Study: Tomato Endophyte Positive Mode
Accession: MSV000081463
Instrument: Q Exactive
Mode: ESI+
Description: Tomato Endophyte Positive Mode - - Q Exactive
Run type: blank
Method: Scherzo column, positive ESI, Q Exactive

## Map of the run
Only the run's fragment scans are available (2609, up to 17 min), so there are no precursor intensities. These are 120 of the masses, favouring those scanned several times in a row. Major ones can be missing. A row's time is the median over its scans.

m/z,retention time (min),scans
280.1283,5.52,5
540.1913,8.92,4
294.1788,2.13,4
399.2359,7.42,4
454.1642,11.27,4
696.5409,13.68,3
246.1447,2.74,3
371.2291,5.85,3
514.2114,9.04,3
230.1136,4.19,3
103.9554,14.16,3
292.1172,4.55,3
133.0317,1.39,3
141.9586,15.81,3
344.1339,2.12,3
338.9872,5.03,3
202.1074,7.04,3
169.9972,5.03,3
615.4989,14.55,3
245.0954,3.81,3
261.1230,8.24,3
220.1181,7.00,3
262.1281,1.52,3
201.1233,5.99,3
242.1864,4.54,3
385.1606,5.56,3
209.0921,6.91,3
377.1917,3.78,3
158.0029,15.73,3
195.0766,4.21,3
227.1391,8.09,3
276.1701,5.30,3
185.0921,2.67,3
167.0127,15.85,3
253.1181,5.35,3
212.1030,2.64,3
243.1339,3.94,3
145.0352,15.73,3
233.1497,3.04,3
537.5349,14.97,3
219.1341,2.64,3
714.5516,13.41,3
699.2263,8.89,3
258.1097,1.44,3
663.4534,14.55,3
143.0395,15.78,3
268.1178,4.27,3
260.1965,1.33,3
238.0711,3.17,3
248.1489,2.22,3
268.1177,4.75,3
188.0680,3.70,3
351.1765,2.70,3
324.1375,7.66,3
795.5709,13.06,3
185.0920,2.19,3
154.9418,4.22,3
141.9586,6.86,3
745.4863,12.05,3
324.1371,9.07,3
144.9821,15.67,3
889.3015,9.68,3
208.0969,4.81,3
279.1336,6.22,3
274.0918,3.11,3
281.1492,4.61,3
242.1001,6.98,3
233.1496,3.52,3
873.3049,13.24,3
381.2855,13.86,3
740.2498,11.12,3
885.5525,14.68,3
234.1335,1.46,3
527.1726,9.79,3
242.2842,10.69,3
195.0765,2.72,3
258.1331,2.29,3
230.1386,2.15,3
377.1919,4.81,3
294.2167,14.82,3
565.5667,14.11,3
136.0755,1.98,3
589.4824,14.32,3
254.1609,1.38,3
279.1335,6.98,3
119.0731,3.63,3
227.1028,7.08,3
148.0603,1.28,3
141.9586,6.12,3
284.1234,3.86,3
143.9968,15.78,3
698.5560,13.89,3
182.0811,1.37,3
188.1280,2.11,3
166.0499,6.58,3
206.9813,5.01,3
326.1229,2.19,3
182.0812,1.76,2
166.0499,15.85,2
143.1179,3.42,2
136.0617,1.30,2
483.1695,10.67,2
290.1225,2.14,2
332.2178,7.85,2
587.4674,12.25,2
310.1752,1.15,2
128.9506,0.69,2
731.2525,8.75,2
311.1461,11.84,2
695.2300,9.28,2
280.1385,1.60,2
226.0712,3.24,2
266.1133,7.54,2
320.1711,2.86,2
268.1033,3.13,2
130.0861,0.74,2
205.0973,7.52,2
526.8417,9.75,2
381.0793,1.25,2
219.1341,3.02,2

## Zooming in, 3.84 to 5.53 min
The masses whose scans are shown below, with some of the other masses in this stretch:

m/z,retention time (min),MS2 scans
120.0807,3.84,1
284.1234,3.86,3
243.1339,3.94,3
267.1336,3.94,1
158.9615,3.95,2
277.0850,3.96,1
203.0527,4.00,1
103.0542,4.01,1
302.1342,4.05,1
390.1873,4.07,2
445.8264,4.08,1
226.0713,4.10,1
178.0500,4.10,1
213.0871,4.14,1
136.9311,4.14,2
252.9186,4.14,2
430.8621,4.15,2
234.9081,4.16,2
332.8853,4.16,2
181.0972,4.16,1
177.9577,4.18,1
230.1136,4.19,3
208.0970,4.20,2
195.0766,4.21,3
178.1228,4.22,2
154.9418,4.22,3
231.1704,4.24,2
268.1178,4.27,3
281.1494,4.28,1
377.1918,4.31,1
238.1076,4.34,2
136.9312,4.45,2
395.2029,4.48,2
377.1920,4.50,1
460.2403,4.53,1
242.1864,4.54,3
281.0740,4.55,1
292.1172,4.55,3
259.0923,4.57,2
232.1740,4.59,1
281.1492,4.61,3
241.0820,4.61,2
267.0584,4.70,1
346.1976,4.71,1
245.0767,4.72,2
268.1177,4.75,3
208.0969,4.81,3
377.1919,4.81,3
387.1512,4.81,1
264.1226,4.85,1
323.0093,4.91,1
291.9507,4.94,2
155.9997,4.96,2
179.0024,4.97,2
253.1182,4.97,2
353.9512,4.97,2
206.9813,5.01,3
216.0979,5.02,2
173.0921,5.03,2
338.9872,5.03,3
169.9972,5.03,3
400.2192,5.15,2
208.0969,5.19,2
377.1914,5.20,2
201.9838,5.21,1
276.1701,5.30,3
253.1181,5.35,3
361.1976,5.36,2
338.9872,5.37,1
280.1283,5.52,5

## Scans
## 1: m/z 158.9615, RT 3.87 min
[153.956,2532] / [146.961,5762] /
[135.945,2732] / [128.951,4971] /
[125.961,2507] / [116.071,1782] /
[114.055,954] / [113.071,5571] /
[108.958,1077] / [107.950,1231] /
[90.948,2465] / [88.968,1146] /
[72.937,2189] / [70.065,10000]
Likely salt cluster ion. This scan alone may not settle the call.

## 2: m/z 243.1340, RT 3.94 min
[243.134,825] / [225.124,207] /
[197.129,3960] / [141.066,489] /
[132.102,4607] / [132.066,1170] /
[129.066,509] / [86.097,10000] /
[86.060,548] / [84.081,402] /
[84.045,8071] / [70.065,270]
The ion is C11H19N2O4+. Class: Carboxylic acids and derivatives.
Peak formulas, by exact mass: 84.045: C4H6NO+; 84.081: C5H10N+; 86.060: C4H8NO+; 86.097: C5H12N+; 129.066: C5H9N2O2+; 132.066: C5H10NO3+; 132.102: C6H14NO2+; 141.066: C6H9N2O2+; 197.129: C10H17N2O2+; 243.134: C11H19N2O4+ precursor

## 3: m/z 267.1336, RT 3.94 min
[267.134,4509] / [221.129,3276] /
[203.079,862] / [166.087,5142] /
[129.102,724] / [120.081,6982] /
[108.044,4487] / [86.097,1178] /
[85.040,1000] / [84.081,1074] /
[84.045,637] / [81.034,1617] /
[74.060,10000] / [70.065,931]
C13H18N2O4, [M+H]+: H-Thr-Phe-OH or an isomer (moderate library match). C(N)(C(=O)NC(Cc1ccccc1)C(=O)O)C(C)O.
Peak formulas, by exact mass: 70.065: C4H8N+; 74.060: C3H8NO+; 84.045: C4H6NO+; 84.081: C5H10N+; 86.097: C5H12N+; 120.081: C8H10N+; 129.102: C6H13N2O+; 166.087: C9H12NO2+; 221.129: C12H17N2O2+; 267.134: C13H19N2O4+ precursor

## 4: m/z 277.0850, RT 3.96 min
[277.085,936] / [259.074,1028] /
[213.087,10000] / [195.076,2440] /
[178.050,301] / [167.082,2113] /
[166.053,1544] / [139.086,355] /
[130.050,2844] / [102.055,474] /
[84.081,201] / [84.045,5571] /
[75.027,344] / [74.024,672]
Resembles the [M+H]+ spectrum of PyroGlu-Met (CSCCC(NC(=O)C1CCC(=O)N1)C(=O)O, m/z 261.0904); the precursor differs by +O. So [M+H]+ of C10H16N2O5S. Treat the relationship as a lead only.
Peak formulas, by exact mass: 84.045: C4H6NO+; 84.081: C5H10N+; 102.055: C4H8NO2+; 130.050: C5H8NO3+; 139.086: C7H11N2O+; 166.053: C5H12NO3S+; 167.082: C8H11N2O2+; 195.076: C9H11N2O3+; 213.087: C9H13N2O4+; 259.074: C10H15N2O4S+; 277.085: C10H17N2O5S+ precursor

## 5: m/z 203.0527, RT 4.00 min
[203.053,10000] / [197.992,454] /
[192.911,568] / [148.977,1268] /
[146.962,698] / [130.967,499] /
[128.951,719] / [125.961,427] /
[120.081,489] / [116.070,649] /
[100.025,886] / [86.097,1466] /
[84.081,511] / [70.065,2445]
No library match. Formula: undetermined.

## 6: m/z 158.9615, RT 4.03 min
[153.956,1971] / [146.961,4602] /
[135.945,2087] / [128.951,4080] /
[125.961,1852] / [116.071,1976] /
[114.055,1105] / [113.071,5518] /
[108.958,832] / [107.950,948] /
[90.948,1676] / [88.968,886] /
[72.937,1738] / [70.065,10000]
Likely salt cluster ion. This scan alone may not settle the call.

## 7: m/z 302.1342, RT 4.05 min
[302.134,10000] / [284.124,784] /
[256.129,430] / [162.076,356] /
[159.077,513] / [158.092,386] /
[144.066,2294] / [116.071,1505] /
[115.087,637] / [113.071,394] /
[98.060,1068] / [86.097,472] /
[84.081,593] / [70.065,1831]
The ion is C12H20N3O6+.
Peak formulas, by exact mass: 70.065: C4H8N+; 84.081: C5H10N+; 86.097: C5H12N+; 98.060: C5H8NO+; 113.071: C5H9N2O+; 115.087: C5H11N2O+; 116.071: C5H10NO2+; 144.066: C6H10NO3+; 158.092: C6H12N3O2+; 159.077: C6H11N2O3+; 162.076: C6H12NO4+; 256.129: C11H18N3O4+; 284.124: C12H18N3O5+; 302.134: C12H20N3O6+ precursor

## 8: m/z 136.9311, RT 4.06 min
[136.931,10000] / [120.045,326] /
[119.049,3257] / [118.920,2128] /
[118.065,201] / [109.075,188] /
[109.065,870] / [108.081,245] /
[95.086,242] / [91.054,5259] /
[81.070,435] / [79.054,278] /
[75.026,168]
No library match. Formula: undetermined. Neutral losses: H2O to 118.920.

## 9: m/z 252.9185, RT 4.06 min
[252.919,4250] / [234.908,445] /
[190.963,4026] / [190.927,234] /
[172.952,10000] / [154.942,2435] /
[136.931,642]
Likely inorganic or metal-containing ion.

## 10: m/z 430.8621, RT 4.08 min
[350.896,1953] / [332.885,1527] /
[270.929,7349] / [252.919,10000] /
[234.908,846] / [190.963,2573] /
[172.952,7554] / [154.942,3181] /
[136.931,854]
Likely inorganic or metal-containing ion.

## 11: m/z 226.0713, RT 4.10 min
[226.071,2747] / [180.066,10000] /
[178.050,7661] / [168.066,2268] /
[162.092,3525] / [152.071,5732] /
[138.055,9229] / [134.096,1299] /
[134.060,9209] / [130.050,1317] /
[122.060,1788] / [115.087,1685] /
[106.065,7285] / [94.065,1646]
The ion is C10H12NO5+.
Peak formulas, by exact mass: 94.065: C6H8N+; 106.065: C7H8N+; 122.060: C7H8NO+; 130.050: C5H8NO3+; 134.060: C8H8NO+; 138.055: C7H8NO2+; 152.071: C8H10NO2+; 168.066: C8H10NO3+; 178.050: C9H8NO3+; 180.066: C9H10NO3+; 226.071: C10H12NO5+ precursor

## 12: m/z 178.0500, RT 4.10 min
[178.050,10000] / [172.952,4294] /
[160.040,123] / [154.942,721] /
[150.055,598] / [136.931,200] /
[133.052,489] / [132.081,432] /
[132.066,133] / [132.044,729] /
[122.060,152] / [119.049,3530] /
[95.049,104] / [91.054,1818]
Ion C9H8NO3+, likely [M+H]+ of C9H7NO3; structure open.
Peak formulas, by exact mass: 91.054: C7H7+; 119.049: C8H7O+; 132.044: C8H6NO+; 133.052: C8H7NO+•; 150.055: C8H8NO2+; 178.050: C9H8NO3+ precursor

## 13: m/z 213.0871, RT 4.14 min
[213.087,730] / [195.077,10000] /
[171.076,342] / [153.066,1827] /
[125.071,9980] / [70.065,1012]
Tentatively O=C(O)CC1NC(=O)C2CCCN2C1=O or a related isomer (C9H12N2O4, [M+H]+).
Peak formulas, by exact mass: 70.065: C4H8N+; 125.071: C6H9N2O+; 153.066: C7H9N2O2+; 195.077: C9H11N2O3+; 213.087: C9H13N2O4+ precursor

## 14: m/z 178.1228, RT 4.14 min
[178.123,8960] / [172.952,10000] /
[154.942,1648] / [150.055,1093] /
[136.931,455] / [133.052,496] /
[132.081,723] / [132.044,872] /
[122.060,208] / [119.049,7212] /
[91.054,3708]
Ion formula probably C11H16NO+.

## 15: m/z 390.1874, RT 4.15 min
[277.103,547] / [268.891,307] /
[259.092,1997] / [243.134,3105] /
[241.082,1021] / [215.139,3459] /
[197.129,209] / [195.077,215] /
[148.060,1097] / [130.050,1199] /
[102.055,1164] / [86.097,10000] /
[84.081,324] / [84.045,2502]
Tentatively Leu-Glu-Glu, CC(C)CC(N)C(=O)NC(CCC(=O)O)C(=O)NC(CCC(=O)O)C(=O)O or a related isomer (C16H27N3O8, [M+H]+). Class: Polypeptides.
Chance of each structure for C16H27N3O8 [M+H]+: Leu-Glu-Glu, CC(C)CC(N)C(=O)NC(CCC(=O)O)C(=O)NC(CCC(=O)O)C(=O)O (0.40); Ile-Glu-Glu, CCC(C)C(N)C(=O)NC(CCC(=O)O)C(=O)NC(CCC(=O)O)C(=O)O (0.06); not listed (0.54)
Peak formulas, by exact mass: 84.045: C4H6NO+; 86.097: C5H12N+; 102.055: C4H8NO2+; 130.050: C5H8NO3+; 148.060: C5H10NO4+; 215.139: C10H19N2O3+; 241.082: C10H13N2O5+; 243.134: C11H19N2O4+; 259.092: C10H15N2O6+; 277.103: C10H17N2O7+

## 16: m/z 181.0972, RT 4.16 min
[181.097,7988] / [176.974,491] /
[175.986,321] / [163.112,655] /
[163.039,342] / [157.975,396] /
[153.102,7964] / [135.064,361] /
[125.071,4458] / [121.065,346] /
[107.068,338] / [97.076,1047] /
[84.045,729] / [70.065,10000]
The ion is C9H13N2O2+.
Chance of each structure: O=C1NC(CCO)C(=O)N2CCCC12 as [M+H-H2O]+ (0.13); CC=C1NC(=O)C2CCCN2C1=O as [M+H]+ (0.10); not listed (0.77)
Peak formulas, by exact mass: 70.065: C4H8N+; 84.045: C4H6NO+; 97.076: C5H9N2+; 125.071: C6H9N2O+; 153.102: C8H13N2O+; 181.097: C9H13N2O2+ precursor

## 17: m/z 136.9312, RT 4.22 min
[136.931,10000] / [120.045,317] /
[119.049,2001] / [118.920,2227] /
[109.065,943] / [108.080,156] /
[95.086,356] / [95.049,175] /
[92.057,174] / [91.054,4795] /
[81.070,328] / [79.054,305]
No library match. Formula: undetermined. Neutral losses: H2O to 118.920.

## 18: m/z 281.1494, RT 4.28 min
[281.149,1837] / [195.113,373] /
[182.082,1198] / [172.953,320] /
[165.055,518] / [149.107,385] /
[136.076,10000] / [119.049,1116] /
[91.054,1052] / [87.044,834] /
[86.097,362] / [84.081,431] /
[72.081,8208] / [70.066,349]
Tentatively Val-Tyr, CC(C)C(N)C(=O)NC(Cc1ccc(O)cc1)C(=O)O or a related isomer (C14H20N2O4, [M+H]+). Class: Carboxylic acids and derivatives.
Chance of each structure for C14H20N2O4 [M+H]+: Val-Tyr, CC(C)C(N)C(=O)NC(Cc1ccc(O)cc1)C(=O)O (0.22); Tyrosyl-Valine, CC(C)C(NC(=O)C(N)Cc1ccc(O)cc1)C(=O)O (0.05); not listed (0.73)
Peak formulas, by exact mass: 72.081: C4H10N+; 84.081: C5H10N+; 87.044: C4H7O2+; 91.054: C7H7+; 119.049: C8H7O+; 136.076: C8H10NO+; 165.055: C9H9O3+; 182.082: C9H12NO3+; 281.149: C14H21N2O4+ precursor

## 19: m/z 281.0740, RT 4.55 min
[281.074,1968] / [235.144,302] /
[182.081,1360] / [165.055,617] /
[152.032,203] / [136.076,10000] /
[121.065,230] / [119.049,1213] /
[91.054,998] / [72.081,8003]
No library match. Candidate ion formulas, none certain: C10H14N2NaO6+ 0.22. Small ions: 91.054 C7H7+, 72.081 C4H10N+.

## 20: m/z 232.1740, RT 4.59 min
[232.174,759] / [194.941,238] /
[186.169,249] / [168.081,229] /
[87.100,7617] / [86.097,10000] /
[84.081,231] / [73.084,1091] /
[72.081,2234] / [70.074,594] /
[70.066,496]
Tentatively H-Ile-Val-OH, CCC(C)C(N)C(=O)NC(C(=O)O)C(C)C or a related isomer (C11H22N2O3, [M+H]+). Class: Carboxylic acids and derivatives. What was isolated is the M+1 isotope of that ion.

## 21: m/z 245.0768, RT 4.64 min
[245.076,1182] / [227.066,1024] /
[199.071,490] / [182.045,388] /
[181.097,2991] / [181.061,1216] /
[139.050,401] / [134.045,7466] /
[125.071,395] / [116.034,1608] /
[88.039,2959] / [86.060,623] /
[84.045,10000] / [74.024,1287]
Tentatively PyroGlu-Asp, O=C(O)CC(NC(=O)C1CCC(=O)N1)C(=O)O or a related isomer (C9H12N2O6, [M+H]+).
Peak formulas, by exact mass: 74.024: C2H4NO2+; 84.045: C4H6NO+; 86.060: C4H8NO+; 88.039: C3H6NO2+; 116.034: C4H6NO3+; 134.045: C4H8NO4+; 139.050: C6H7N2O2+; 181.061: C8H9N2O3+; 199.071: C8H11N2O4+; 227.066: C9H11N2O5+; 245.076: C9H13N2O6+ precursor

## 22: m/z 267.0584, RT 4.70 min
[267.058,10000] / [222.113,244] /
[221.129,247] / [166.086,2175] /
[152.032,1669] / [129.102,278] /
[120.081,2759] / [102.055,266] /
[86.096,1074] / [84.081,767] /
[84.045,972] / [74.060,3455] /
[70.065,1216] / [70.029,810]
Comes out with scan 21, and together they fit one molecule, C9H12N2O6, as [M+H]+ there and [M+Na]+ here. Tentatively PyroGlu-Asp, O=C(O)CC(NC(=O)C1CCC(=O)N1)C(=O)O or a related isomer (C9H12N2O6, [M+Na]+). This ion alone may not settle the call.
Peak formulas, by exact mass: 70.029: C3H4NO+; 70.065: C4H8N+; 74.060: C3H8NO+; 84.045: C4H6NO+; 84.081: C5H10N+; 102.055: C4H8NO2+; 120.081: C8H10N+; 152.032: C5H7NNaO3+; 267.058: C9H12N2NaO6+ precursor

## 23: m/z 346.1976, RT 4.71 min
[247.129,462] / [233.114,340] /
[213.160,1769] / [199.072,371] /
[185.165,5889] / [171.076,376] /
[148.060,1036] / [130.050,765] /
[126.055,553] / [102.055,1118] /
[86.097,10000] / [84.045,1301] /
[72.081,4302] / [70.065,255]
Tentatively Leu-Asp-Val, CC(C)CC(N)C(=O)NC(CC(=O)O)C(=O)NC(C(=O)O)C(C)C or a related isomer (C15H27N3O6, [M+H]+). Class: Polypeptides.
Peak formulas, by exact mass: 72.081: C4H10N+; 84.045: C4H6NO+; 86.097: C5H12N+; 102.055: C4H8NO2+; 126.055: C6H8NO2+; 130.050: C5H8NO3+; 148.060: C5H10NO4+; 185.165: C10H21N2O+; 213.160: C11H21N2O2+; 247.129: C10H19N2O5+

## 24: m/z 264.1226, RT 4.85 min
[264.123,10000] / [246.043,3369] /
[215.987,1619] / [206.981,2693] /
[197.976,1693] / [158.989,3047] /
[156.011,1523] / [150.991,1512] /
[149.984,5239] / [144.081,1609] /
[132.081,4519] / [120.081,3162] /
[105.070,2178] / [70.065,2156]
The ion is C14H18NO4+. This scan alone may not settle the call.

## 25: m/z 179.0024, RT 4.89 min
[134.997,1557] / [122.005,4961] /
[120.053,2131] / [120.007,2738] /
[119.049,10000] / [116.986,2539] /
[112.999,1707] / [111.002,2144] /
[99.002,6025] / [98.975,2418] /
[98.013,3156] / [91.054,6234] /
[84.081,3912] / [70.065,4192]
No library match. Formula: undetermined.

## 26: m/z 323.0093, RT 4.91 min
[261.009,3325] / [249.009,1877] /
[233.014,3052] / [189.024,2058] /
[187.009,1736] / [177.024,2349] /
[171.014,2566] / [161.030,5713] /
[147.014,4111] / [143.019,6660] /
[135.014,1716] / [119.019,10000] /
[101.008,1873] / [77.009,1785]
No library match. Formula: undetermined. Neutral losses: C2H2O3 to 249.009.

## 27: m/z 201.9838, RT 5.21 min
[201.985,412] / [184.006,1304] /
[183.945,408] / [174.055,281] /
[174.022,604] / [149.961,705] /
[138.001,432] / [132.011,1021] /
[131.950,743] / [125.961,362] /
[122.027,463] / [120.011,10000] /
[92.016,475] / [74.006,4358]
Tentatively Cysteine-S-sulfate, NC(CSS(=O)(=O)O)C(=O)O (C3H7NO5S2, [M+H]+). This spectrum alone may not be enough to confirm it.
Chance of each structure for C3H7NO5S2 [M+H]+: Cysteine-S-sulfate, NC(CSS(=O)(=O)O)C(=O)O (0.55); not listed (0.45)
Peak formulas, by exact mass: 74.006: C2H4NS+; 92.016: C2H6NOS+; 120.011: C3H6NO2S+; 122.027: C3H8NO2S+; 201.985: C3H8NO5S2+ precursor

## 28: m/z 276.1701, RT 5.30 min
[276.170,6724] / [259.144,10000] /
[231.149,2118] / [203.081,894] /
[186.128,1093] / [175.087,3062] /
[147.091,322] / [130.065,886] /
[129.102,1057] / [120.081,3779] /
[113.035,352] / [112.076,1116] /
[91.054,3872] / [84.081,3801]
Ion C15H22N3O2+, likely [M+H]+ of C15H21N3O2; structure open.
Chance of each structure for C15H21N3O2 [M+H]+: 3-(4-aminobutyl)-6-benzylpiperazine-2,5-dione, NCCCCC1NC(=O)C(Cc2ccccc2)NC1=O (0.17); CC(C)(N)CC1NC(=O)C(Cc2ccccc2)NC1=O (in silico) (0.05); not listed (0.78)
Peak formulas, by exact mass: 84.081: C5H10N+; 91.054: C7H7+; 112.076: C6H10NO+; 120.081: C8H10N+; 129.102: C6H13N2O+; 130.065: C9H8N+; 175.087: C10H11N2O+; 186.128: C13H16N+; 203.081: C11H11N2O2+; 231.149: C14H19N2O+; 259.144: C15H19N2O2+; 276.170: C15H22N3O2+ precursor

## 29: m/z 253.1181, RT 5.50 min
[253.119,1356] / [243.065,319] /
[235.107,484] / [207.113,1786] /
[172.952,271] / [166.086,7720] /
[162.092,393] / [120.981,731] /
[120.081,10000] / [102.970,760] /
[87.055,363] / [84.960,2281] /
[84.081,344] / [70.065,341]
[M+H]+ of C12H16N2O4; probably Ser-phe, NC(CO)C(=O)NC(Cc1ccccc1)C(=O)O or a near isomer. Class: Carboxylic acids and derivatives.
Peak formulas, by exact mass: 120.081: C8H10N+; 166.086: C9H12NO2+; 207.113: C11H15N2O2+; 253.119: C12H17N2O4+ precursor

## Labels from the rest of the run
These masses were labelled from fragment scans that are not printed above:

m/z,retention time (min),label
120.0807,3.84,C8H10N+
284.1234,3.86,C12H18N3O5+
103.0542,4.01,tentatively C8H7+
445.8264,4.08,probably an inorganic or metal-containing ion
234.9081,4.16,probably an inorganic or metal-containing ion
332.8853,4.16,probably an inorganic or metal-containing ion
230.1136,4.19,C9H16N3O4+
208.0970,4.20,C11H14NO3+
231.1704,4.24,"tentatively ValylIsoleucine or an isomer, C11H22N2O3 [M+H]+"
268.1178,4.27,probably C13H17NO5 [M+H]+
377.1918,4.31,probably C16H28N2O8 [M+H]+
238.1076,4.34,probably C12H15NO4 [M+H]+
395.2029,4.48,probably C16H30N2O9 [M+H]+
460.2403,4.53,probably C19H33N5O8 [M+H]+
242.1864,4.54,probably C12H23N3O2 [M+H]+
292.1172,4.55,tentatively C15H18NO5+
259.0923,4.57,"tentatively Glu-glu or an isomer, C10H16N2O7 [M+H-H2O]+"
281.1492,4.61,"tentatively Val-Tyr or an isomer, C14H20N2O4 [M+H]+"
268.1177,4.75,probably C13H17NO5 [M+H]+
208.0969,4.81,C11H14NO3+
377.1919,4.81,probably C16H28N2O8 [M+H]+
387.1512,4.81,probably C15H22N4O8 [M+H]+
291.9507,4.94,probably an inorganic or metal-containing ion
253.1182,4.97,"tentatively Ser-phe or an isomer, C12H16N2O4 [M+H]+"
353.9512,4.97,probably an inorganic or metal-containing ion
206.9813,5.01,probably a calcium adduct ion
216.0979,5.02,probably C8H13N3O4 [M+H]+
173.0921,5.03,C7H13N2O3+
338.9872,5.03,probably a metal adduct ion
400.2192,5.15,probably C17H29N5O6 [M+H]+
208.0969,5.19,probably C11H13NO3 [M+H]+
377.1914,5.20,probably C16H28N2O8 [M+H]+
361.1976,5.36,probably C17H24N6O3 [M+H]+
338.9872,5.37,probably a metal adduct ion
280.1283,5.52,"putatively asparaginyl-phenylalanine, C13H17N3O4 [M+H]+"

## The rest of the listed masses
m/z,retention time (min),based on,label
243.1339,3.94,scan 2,C11H19N2O4+
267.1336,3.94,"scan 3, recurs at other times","tentatively H-Thr-Phe-OH or an isomer, C13H18N2O4 [M+H]+ (perhaps background, or a peak's tail)"
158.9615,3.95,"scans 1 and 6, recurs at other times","probably a salt cluster ion (perhaps background, or a peak's tail)"
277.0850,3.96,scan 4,probably C10H16N2O5S [M+H]+
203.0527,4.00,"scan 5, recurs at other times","not assigned (perhaps background, or a peak's tail)"
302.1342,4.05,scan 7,C12H20N3O6+
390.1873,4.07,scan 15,"tentatively Leu-Glu-Glu or an isomer, C16H27N3O8 [M+H]+"
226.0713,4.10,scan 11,C10H12NO5+
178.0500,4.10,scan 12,probably C9H7NO3 [M+H]+
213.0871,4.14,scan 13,"tentatively O=C(O)CC1NC(=O)C2CCCN2C1=O or an isomer, C9H12N2O4 [M+H]+"
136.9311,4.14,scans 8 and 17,not assigned
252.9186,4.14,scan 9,probably an inorganic or metal-containing ion
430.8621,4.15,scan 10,probably an inorganic or metal-containing ion
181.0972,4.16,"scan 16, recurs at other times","C9H13N2O2+ (perhaps background, or a peak's tail)"
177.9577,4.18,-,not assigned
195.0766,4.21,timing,probably [M+H-H2O]+ of the molecule that gives 213.0871 (tentatively O=C(O)CC1NC(=O)C2CCCN2C1=O or an isomer)
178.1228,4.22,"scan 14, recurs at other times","tentatively C11H16NO+ (perhaps background, or a peak's tail)"
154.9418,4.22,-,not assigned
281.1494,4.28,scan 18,"tentatively Val-Tyr or an isomer, C14H20N2O4 [M+H]+"
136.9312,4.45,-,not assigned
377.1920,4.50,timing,probably [M+H-H2O]+ of the molecule that gives 395.2029 (C16H30N2O9)
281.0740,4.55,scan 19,not assigned
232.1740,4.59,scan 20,perhaps an isotope peak of C11H23N2O3+
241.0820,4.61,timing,probably [M+H-2H2O]+ of the molecule that gives 259.0923 (tentatively Glu-glu or an isomer)
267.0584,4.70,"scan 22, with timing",probably [M+Na]+ of the molecule that gives 245.0767 (tentatively PyroGlu-Asp or an isomer)
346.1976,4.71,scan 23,"tentatively Leu-Asp-Val or an isomer, C15H27N3O6 [M+H]+"
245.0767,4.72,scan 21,"tentatively PyroGlu-Asp or an isomer, C9H12N2O6 [M+H]+"
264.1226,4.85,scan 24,probably C14H18NO4+
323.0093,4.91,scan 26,not assigned
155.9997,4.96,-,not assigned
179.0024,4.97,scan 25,not assigned
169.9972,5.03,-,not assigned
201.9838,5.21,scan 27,"tentatively Cysteine-S-sulfate, C3H7NO5S2 [M+H]+"
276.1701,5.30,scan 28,probably C15H21N3O2 [M+H]+
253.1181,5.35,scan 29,"likely Ser-phe or an isomer, C12H16N2O4 [M+H]+"

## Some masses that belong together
- At 4.14 min, 2 masses probably come from one molecule, tentatively O=C(O)CC1NC(=O)C2CCCN2C1=O or an isomer (C9H12N2O4): 213.0871 [M+H]+ and 195.0766 [M+H-H2O]+.
- At 4.48 min, 2 masses probably come from one molecule, C16H30N2O9: 395.2029 [M+H]+ and 377.1920 [M+H-H2O]+.
- At 4.57 min, 2 masses probably come from one molecule, tentatively Glu-glu or an isomer (C10H16N2O7): 259.0923 [M+H-H2O]+ and 241.0820 [M+H-2H2O]+.
- At 4.72 min, 2 masses probably come from one molecule, tentatively PyroGlu-Asp or an isomer (C9H12N2O6): 245.0767 [M+H]+ and 267.0584 [M+Na]+.